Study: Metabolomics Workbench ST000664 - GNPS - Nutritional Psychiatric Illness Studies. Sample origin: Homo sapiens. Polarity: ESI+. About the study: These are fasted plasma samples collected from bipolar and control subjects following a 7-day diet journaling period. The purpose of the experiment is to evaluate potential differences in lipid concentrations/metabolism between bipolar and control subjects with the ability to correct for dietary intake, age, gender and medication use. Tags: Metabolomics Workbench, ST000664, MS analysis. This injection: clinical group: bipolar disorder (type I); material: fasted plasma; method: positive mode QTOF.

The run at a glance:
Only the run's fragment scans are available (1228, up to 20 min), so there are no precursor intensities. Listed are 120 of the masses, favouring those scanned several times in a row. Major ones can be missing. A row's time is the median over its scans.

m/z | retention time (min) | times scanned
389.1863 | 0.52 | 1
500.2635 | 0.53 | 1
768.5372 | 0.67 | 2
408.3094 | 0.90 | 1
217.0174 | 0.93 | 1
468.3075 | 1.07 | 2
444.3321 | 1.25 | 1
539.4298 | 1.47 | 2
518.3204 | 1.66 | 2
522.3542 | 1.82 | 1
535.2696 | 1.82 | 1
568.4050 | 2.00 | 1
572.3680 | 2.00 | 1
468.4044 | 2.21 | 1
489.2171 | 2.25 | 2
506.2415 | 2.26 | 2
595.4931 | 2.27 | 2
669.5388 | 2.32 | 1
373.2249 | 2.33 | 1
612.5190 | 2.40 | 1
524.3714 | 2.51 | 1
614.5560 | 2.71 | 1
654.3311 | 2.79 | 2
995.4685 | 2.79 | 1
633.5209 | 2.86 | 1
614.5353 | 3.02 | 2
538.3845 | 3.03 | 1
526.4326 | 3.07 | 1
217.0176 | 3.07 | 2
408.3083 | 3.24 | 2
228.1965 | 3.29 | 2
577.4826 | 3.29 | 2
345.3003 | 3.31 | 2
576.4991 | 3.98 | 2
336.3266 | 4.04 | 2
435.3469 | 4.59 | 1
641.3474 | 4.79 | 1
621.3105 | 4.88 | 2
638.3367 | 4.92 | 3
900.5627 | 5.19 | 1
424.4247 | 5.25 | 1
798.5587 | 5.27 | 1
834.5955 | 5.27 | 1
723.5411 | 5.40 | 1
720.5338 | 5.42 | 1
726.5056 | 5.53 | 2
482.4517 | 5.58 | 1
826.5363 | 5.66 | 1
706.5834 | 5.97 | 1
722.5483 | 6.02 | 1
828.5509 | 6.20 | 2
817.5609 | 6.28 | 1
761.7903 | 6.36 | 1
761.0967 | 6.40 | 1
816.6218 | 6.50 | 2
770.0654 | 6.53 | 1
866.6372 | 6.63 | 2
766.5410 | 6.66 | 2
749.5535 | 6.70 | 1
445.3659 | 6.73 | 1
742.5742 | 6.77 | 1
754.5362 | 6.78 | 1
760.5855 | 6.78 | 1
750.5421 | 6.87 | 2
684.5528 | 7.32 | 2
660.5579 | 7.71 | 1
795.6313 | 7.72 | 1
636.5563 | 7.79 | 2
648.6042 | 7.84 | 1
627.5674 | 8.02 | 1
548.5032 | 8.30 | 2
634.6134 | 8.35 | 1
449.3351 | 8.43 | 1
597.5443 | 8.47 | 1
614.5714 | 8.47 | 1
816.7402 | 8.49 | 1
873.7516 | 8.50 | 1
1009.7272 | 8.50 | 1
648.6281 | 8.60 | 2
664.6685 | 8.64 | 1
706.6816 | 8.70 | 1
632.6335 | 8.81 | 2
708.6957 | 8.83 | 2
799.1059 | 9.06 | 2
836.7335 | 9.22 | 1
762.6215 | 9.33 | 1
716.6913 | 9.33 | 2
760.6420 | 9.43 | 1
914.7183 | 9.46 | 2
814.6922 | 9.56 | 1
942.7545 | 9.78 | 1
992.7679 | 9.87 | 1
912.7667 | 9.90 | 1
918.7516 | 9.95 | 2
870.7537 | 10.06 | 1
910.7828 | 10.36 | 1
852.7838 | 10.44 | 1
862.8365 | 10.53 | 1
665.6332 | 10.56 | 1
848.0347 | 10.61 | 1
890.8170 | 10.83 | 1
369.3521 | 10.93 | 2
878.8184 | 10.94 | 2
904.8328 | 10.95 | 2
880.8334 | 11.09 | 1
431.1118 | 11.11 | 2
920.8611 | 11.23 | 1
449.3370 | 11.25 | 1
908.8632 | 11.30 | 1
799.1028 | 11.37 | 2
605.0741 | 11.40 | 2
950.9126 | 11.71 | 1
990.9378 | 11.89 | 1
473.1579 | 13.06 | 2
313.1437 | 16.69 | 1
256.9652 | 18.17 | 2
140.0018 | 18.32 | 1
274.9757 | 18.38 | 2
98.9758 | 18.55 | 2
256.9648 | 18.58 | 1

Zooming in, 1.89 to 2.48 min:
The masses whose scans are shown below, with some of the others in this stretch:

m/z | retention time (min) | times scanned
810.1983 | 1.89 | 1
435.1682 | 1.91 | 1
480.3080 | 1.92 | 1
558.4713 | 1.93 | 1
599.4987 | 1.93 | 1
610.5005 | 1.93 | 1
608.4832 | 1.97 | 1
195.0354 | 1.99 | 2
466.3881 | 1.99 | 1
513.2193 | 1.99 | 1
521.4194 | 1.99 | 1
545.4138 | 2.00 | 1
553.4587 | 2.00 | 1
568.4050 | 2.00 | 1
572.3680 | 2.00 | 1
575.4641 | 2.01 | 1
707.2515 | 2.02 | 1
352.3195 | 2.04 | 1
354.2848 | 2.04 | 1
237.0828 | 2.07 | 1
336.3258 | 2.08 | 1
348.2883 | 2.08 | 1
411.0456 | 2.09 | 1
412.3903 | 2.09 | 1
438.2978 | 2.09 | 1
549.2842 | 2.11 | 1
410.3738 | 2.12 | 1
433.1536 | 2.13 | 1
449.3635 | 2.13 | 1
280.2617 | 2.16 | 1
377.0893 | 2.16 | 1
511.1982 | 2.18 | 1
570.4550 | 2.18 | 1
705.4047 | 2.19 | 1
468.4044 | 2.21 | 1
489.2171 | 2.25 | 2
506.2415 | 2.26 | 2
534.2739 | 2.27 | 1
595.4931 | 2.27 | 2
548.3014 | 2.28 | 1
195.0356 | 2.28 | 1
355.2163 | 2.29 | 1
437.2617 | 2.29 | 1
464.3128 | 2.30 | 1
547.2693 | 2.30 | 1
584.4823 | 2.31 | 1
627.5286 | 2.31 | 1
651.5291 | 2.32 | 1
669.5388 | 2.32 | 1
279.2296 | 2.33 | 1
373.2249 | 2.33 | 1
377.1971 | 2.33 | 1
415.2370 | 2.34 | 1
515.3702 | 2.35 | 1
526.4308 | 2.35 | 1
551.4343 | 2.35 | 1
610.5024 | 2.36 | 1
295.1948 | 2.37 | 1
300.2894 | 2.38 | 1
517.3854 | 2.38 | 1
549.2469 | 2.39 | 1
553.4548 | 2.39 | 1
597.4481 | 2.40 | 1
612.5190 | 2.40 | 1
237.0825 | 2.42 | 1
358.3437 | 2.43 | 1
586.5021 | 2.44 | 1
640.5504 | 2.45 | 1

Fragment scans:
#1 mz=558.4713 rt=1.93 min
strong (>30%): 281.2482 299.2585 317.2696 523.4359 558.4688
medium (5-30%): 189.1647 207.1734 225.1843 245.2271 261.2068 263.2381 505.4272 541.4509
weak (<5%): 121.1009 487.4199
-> Tentative composition C32H64NO6+. Confidence 0.89.
Peak assignments:
- 121.1009 C9H13+
- 189.1647 C14H21+
- 207.1734 C14H23O+
- 225.1843 C14H25O2+
- 245.2271 C18H29+
- 261.2068 C14H29O4+
- 263.2381 C18H31O+
- 281.2482 C18H33O2+
- 299.2585 C18H35O3+
- 317.2696 C18H37O4+
- 505.4272 C32H57O4+ (2 H2O + NH3 lost)
- 523.4359 C32H59O5+ (H2O + NH3 lost)
- 541.4509 C32H61O6+ (NH3 lost)
- 558.4688 C32H64NO6+ (precursor)

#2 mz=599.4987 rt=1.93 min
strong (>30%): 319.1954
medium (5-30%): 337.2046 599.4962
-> Tentative composition C34H67N2O6+. This ion alone may not settle the call.

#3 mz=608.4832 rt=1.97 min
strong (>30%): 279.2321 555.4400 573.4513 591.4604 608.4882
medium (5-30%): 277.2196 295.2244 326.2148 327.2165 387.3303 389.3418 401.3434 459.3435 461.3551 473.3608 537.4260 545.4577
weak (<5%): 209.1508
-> Tentative composition C36H66NO6+. This scan alone may not settle the call. Confidence 0.76.
Peak assignments:
- 279.2321 C18H31O2+
- 327.2165 C18H31O5+
- 389.3418 C26H45O2+
- 401.3434 C27H45O2+
- 545.4577 C35H61O4+ (CH5NO2 lost)
- 555.4400 C36H59O4+ (2 H2O + NH3 lost)
- 573.4513 C36H61O5+ (H2O + NH3 lost)
- 591.4604 C36H63O6+ (NH3 lost)
- 608.4882 C36H66NO6+ (precursor)

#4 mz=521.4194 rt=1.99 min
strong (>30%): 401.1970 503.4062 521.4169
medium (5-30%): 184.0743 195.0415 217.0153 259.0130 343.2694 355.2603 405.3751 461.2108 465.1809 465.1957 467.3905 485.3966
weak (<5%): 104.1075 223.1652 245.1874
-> Tentative composition C32H57O5+. This scan alone may not settle the call.

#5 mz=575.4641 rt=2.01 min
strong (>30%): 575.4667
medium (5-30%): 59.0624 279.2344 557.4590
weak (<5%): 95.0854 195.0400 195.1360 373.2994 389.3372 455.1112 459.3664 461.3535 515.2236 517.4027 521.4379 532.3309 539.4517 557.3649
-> Tentative composition C36H63O5+. This scan alone may not settle the call.

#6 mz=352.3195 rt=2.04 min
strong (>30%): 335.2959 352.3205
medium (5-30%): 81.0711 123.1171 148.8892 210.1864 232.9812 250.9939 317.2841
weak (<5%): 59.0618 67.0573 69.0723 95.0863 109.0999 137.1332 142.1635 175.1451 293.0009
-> Tentative composition C22H42NO2+. Confidence 0.74.
Peak assignments:
- 81.0711 C6H9+
- 95.0863 C7H11+
- 123.1171 C9H15+
- 137.1332 C10H17+
- 210.1864 C13H24NO+ (C9H18O lost)
- 317.2841 C22H37O+ (H2O + NH3 lost)
- 335.2959 C22H39O2+ (NH3 lost)
- 352.3205 C22H42NO2+ (precursor)

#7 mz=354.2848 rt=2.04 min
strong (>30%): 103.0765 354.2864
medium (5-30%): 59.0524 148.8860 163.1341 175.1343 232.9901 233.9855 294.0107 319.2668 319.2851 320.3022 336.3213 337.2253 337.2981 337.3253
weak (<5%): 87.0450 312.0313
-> Tentative composition C17H40NO6+. This scan alone may not settle the call.

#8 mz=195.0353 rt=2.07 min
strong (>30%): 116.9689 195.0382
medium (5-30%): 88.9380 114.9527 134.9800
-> Likely inorganic or metal-containing ion. Confidence 0.80.

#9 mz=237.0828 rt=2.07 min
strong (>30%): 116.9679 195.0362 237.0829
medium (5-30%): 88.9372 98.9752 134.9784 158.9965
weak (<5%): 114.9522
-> Likely inorganic or metal-containing ion. Confidence 0.93.

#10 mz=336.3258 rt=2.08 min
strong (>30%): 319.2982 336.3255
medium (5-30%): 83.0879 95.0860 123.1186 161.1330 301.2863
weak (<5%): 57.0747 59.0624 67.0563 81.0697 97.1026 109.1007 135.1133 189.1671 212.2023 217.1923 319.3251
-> The ion is C22H42NO+. This scan alone may not settle the call. Confidence 0.95.
Peak assignments:
- 81.0697 C6H9+
- 95.0860 C7H11+
- 109.1007 C8H13+
- 161.1330 C12H17+
- 212.2023 C13H26NO+ (C9H16 lost)
- 319.2982 C22H39O+ (NH3 lost)
- 336.3255 C22H42NO+ (precursor)

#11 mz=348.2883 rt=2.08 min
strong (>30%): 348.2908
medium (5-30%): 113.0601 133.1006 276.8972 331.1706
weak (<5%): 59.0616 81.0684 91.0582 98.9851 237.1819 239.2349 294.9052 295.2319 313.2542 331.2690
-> Tentative composition C22H38NO2+. This scan alone may not settle the call.

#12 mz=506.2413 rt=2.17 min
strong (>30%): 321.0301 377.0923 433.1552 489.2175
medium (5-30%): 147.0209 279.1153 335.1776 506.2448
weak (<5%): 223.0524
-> Likely formula C23H38O7P2 ([M+NH4]+, ion C23H42NO7P2+). Confidence 0.81.
Peak assignments:
- 147.0209 C5H8O3P+
- 223.0524 C11H12O3P+
- 279.1153 C15H20O3P+
- 321.0301 C11H15O7P2+ (C12H27N lost)
- 377.0923 C15H23O7P2+ (C8H19N lost)
- 433.1552 C19H31O7P2+ (C4H11N lost)
- 489.2175 C23H39O7P2+ (NH3 lost)
- 506.2448 C23H42NO7P2+ (precursor)
Candidates for C23H38O7P2 [M+NH4]+, with the chance of each:
- 18% CC(C)(C)c1cc(C(C)(C)C)c(OP2OCC3(CO2)COP(=O)(O)OC3)c(C(C)(C)C)c1 (in silico)
- 82% something else

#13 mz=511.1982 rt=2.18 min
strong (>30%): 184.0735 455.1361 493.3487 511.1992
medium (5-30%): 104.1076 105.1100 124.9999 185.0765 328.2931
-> Elutes with scan 12, and together they fit one molecule, C23H38O7P2, as [M+NH4]+ there and [M+Na]+ here. Going by this scan only: Mass differences fit C4H8 to 455.1361. Fragments with one fitting formula: 104.1076 C5H14NO+. Often a marker: 104.1076 (choline); isomers are possible. No confident formula. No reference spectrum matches.

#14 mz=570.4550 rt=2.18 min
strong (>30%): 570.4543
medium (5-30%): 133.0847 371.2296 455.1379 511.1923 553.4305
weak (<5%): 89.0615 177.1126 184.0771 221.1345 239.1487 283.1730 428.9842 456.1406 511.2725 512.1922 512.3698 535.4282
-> Tentative composition C29H64NO9+.

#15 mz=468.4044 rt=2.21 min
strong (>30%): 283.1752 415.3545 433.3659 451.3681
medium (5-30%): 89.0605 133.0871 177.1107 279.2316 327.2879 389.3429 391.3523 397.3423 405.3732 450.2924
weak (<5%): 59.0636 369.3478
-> Fragments with one fitting formula: 133.0871 C6H13O3+, 89.0605 C4H9O2+. Often a marker: 133.0871 (polyethylene glycol unit); isomers are possible. No confident formula. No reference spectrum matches.

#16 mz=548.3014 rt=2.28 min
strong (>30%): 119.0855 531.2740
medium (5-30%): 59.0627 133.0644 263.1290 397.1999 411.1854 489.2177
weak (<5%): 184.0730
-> Likely formula C33H38O6 ([M+NH4]+, ion C33H42NO6+). Confidence 0.86.
Peak assignments:
- 119.0855 C9H11+
- 133.0644 C9H9O+
- 263.1290 C15H19O4+
- 397.1999 C24H29O5+ (C9H13NO lost)
- 531.2740 C33H39O6+ (NH3 lost)

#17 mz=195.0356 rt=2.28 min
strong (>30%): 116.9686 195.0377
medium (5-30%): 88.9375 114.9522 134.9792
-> Likely inorganic or metal-containing ion. Confidence 0.80.

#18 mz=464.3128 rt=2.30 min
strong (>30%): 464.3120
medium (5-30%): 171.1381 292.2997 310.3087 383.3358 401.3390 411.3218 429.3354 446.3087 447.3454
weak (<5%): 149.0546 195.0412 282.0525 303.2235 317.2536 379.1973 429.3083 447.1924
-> Tentative composition C23H47NO6P+. This scan alone may not settle the call.

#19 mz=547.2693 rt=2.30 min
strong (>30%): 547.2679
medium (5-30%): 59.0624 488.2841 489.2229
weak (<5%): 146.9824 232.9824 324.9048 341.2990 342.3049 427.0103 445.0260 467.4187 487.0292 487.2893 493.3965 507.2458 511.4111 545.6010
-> Tentative composition C25H45N2O7P2+. This ion alone may not settle the call.

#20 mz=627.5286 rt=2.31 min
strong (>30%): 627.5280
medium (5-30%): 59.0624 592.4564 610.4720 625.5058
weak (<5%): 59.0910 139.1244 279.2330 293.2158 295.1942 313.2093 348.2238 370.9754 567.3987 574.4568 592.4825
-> Tentative composition C36H71N2O6+. This ion alone may not settle the call.

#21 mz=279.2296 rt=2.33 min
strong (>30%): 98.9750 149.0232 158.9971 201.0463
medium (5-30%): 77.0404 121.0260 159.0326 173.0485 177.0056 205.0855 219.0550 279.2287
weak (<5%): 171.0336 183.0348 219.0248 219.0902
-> Tentative composition C16H32NaO2+. This ion alone may not settle the call. Much of the strong signal is not assigned to this ion.

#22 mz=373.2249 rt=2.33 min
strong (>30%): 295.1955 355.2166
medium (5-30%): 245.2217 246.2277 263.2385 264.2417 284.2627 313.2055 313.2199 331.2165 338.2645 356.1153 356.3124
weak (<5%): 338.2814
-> Mass differences fit H2O to 355.2166, C2H4O2 to 313.2055. No confident formula. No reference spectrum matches.

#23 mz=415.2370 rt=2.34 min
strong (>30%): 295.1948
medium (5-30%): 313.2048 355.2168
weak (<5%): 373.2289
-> Mass differences fit C2H4O2 to 355.2168. Formula candidates: C18H41O6P2+ 0.26. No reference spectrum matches.

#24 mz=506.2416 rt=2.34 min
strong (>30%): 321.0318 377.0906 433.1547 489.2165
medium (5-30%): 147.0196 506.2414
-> Likely formula C23H38O7P2 ([M+NH4]+, ion C23H42NO7P2+). Confidence 0.81.
Peak assignments:
- 377.0906 C15H23O7P2+ (C8H19N lost)
- 433.1547 C19H31O7P2+ (C4H11N lost)
- 489.2165 C23H39O7P2+ (NH3 lost)
- 506.2414 C23H42NO7P2+ (precursor)
Candidates for C23H38O7P2 [M+NH4]+, with the chance of each:
- 18% CC(C)(C)c1cc(C(C)(C)C)c(OP2OCC3(CO2)COP(=O)(O)OC3)c(C(C)(C)C)c1 (in silico)
- 82% something else

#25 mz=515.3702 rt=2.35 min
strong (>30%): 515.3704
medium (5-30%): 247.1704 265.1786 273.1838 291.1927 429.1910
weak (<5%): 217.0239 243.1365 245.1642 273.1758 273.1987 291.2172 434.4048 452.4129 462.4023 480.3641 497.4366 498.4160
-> Tentative composition C30H52NaO5+. This scan alone may not settle the call. Confidence 0.73.
Peak assignments:
- 243.1365 C14H20NaO2+
- 247.1704 C16H23O2+
- 291.1927 C16H28NaO3+
- 291.2172 C15H31O5+
- 515.3704 C30H52NaO5+ (precursor)

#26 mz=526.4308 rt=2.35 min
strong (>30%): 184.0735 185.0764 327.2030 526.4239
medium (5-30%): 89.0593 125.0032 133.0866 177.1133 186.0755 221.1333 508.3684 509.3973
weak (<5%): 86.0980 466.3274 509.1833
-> Fragments with one fitting formula: 133.0866 C6H13O3+, 89.0593 C4H9O2+. Often a marker: 133.0866 (polyethylene glycol unit); isomers are possible. No confident formula. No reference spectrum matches.

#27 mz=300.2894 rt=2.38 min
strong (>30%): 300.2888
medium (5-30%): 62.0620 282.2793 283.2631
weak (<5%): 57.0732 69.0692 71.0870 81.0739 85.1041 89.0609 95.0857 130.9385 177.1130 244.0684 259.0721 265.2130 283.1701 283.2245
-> Tentatively Palmitoylethanolamide, CCCCCCCCCCCCCCCC(=O)NCCO or a related isomer (C18H37NO2, [M+H]+). Confidence 0.60. Likely class: Organonitrogen compounds.
Peak assignments:
- 69.0692 C5H9+
- 95.0857 C7H11+
- 282.2793 C18H36NO+ (H2O lost)
- 283.2631 C18H35O2+ (NH3 lost)
- 300.2888 C18H38NO2+ (precursor)

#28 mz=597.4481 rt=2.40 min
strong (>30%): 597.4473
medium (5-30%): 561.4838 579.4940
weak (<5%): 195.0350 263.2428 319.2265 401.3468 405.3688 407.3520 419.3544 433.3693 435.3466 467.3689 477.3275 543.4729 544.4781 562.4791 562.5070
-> Tentative composition C36H62NaO5+. This ion alone may not settle the call.

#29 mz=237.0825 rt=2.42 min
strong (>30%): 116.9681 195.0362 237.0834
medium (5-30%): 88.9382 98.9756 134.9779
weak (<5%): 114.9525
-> Likely inorganic or metal-containing ion. Confidence 0.93.

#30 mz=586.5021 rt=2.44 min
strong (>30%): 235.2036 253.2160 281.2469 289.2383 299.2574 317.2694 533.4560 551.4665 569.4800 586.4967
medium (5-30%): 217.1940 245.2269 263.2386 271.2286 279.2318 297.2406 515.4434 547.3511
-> Mass differences fit H2O + NH3 to 551.4665. Formula candidates: C34H68NO6+ 0.78. If right, neutral C34H64O6, [M+NH4]+. Under C34H68NO6+: fragments: 569.4800 C34H65O6+, 551.4665 C34H63O5+, 533.4560 C34H61O4+, 515.4434 C34H59O3+, 317.2694 C18H37O4+, 299.2574 C18H35O3+, 289.2383 C16H33O4+, 281.2469 C18H33O2+, 279.2318 C18H31O2+, 271.2286 C16H31O3+, 263.2386 C18H31O+, 253.2160 C16H29O2+, 245.2269 C18H29+, 217.1940 C16H25+. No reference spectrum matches.

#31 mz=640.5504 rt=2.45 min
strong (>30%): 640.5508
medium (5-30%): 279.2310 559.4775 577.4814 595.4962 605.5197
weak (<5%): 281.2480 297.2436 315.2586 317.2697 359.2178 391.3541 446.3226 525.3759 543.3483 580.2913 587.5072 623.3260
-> Tentative composition C38H74NO6+.
Peak assignments:
- 279.2310 C18H31O2+
- 281.2480 C18H33O2+
- 297.2436 C18H33O3+
- 317.2697 C18H37O4+
- 577.4814 C36H65O5+
- 587.5072 C38H67O4+ (2 H2O + NH3 lost)
- 595.4962 C36H67O6+ (C2H7N lost)
- 640.5508 C38H74NO6+ (precursor)

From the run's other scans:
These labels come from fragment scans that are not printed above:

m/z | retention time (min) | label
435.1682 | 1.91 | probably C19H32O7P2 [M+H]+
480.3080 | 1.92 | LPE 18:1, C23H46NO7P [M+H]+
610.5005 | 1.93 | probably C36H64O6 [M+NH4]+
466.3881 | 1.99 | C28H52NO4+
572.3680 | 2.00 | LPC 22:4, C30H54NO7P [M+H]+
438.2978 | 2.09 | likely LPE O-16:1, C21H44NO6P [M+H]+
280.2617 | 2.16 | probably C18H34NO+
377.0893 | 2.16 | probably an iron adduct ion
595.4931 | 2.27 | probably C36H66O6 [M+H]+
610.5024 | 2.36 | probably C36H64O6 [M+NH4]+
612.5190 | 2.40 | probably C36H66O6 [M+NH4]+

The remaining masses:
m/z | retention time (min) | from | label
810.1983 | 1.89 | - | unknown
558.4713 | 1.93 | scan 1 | tentatively C32H64NO6+
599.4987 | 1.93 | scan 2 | tentatively C34H67N2O6+
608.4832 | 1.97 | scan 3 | tentatively C36H66NO6+
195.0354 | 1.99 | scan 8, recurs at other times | probably an inorganic or metal-containing ion (perhaps background, or a peak's tail)
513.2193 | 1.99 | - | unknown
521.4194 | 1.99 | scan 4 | tentatively C32H57O5+
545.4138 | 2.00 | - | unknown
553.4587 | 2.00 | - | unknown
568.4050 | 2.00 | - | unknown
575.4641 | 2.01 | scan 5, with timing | probably [M+H-H2O]+ of the molecule that gives 610.5005 (C36H64O6)
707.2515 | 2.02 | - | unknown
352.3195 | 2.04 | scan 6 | tentatively C22H42NO2+
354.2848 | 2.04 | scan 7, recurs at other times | tentatively C17H40NO6+ (perhaps background, or a peak's tail)
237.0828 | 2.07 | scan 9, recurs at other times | probably an inorganic or metal-containing ion (perhaps background, or a peak's tail)
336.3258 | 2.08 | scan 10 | probably C22H42NO+
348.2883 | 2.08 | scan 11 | tentatively C22H38NO2+
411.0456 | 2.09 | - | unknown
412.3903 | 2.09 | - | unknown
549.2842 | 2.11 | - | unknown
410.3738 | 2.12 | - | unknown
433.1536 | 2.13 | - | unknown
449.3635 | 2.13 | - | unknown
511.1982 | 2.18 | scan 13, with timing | probably [M+Na]+ of the molecule that gives 506.2415 (C23H38O7P2)
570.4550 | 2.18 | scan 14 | tentatively C29H64NO9+
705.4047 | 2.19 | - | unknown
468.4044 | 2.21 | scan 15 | unknown
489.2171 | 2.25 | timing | probably [M+H]+ of the molecule that gives 506.2415 (C23H38O7P2)
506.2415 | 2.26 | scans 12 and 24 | probably C23H38O7P2 [M+NH4]+
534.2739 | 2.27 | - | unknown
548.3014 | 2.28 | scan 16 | probably C33H38O6 [M+NH4]+
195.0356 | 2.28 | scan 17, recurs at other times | probably an inorganic or metal-containing ion (perhaps background, or a peak's tail)
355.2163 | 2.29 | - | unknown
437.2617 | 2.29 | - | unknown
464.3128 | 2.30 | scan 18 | tentatively C23H47NO6P+
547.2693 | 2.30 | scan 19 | tentatively C25H45N2O7P2+
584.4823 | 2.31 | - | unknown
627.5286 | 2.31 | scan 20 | tentatively C36H71N2O6+
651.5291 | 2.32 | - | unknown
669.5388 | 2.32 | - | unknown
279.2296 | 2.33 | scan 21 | tentatively C16H32NaO2+ (the spectrum may be mixed)
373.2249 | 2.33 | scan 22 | unknown
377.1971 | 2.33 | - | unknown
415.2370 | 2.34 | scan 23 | unknown
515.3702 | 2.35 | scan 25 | tentatively C30H52NaO5+
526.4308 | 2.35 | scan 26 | unknown
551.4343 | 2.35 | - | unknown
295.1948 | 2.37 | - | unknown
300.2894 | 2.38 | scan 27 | tentatively Palmitoylethanolamide or an isomer, C18H37NO2 [M+H]+
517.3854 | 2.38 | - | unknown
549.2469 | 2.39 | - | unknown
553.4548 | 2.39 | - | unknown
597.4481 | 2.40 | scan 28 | tentatively C36H62NaO5+
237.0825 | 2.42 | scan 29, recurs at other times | probably an inorganic or metal-containing ion (perhaps background, or a peak's tail)
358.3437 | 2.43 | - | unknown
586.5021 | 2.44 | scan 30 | unknown
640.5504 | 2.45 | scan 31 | tentatively C38H74NO6+

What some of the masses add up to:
- At 1.93 min, 2 masses probably come from one molecule, C36H64O6: 610.5005 [M+NH4]+ and 575.4641 [M+H-H2O]+.
- At 2.26 min, 3 masses probably come from one molecule, C23H38O7P2: 506.2415 [M+NH4]+, 489.2171 [M+H]+ and 511.1982 [M+Na]+.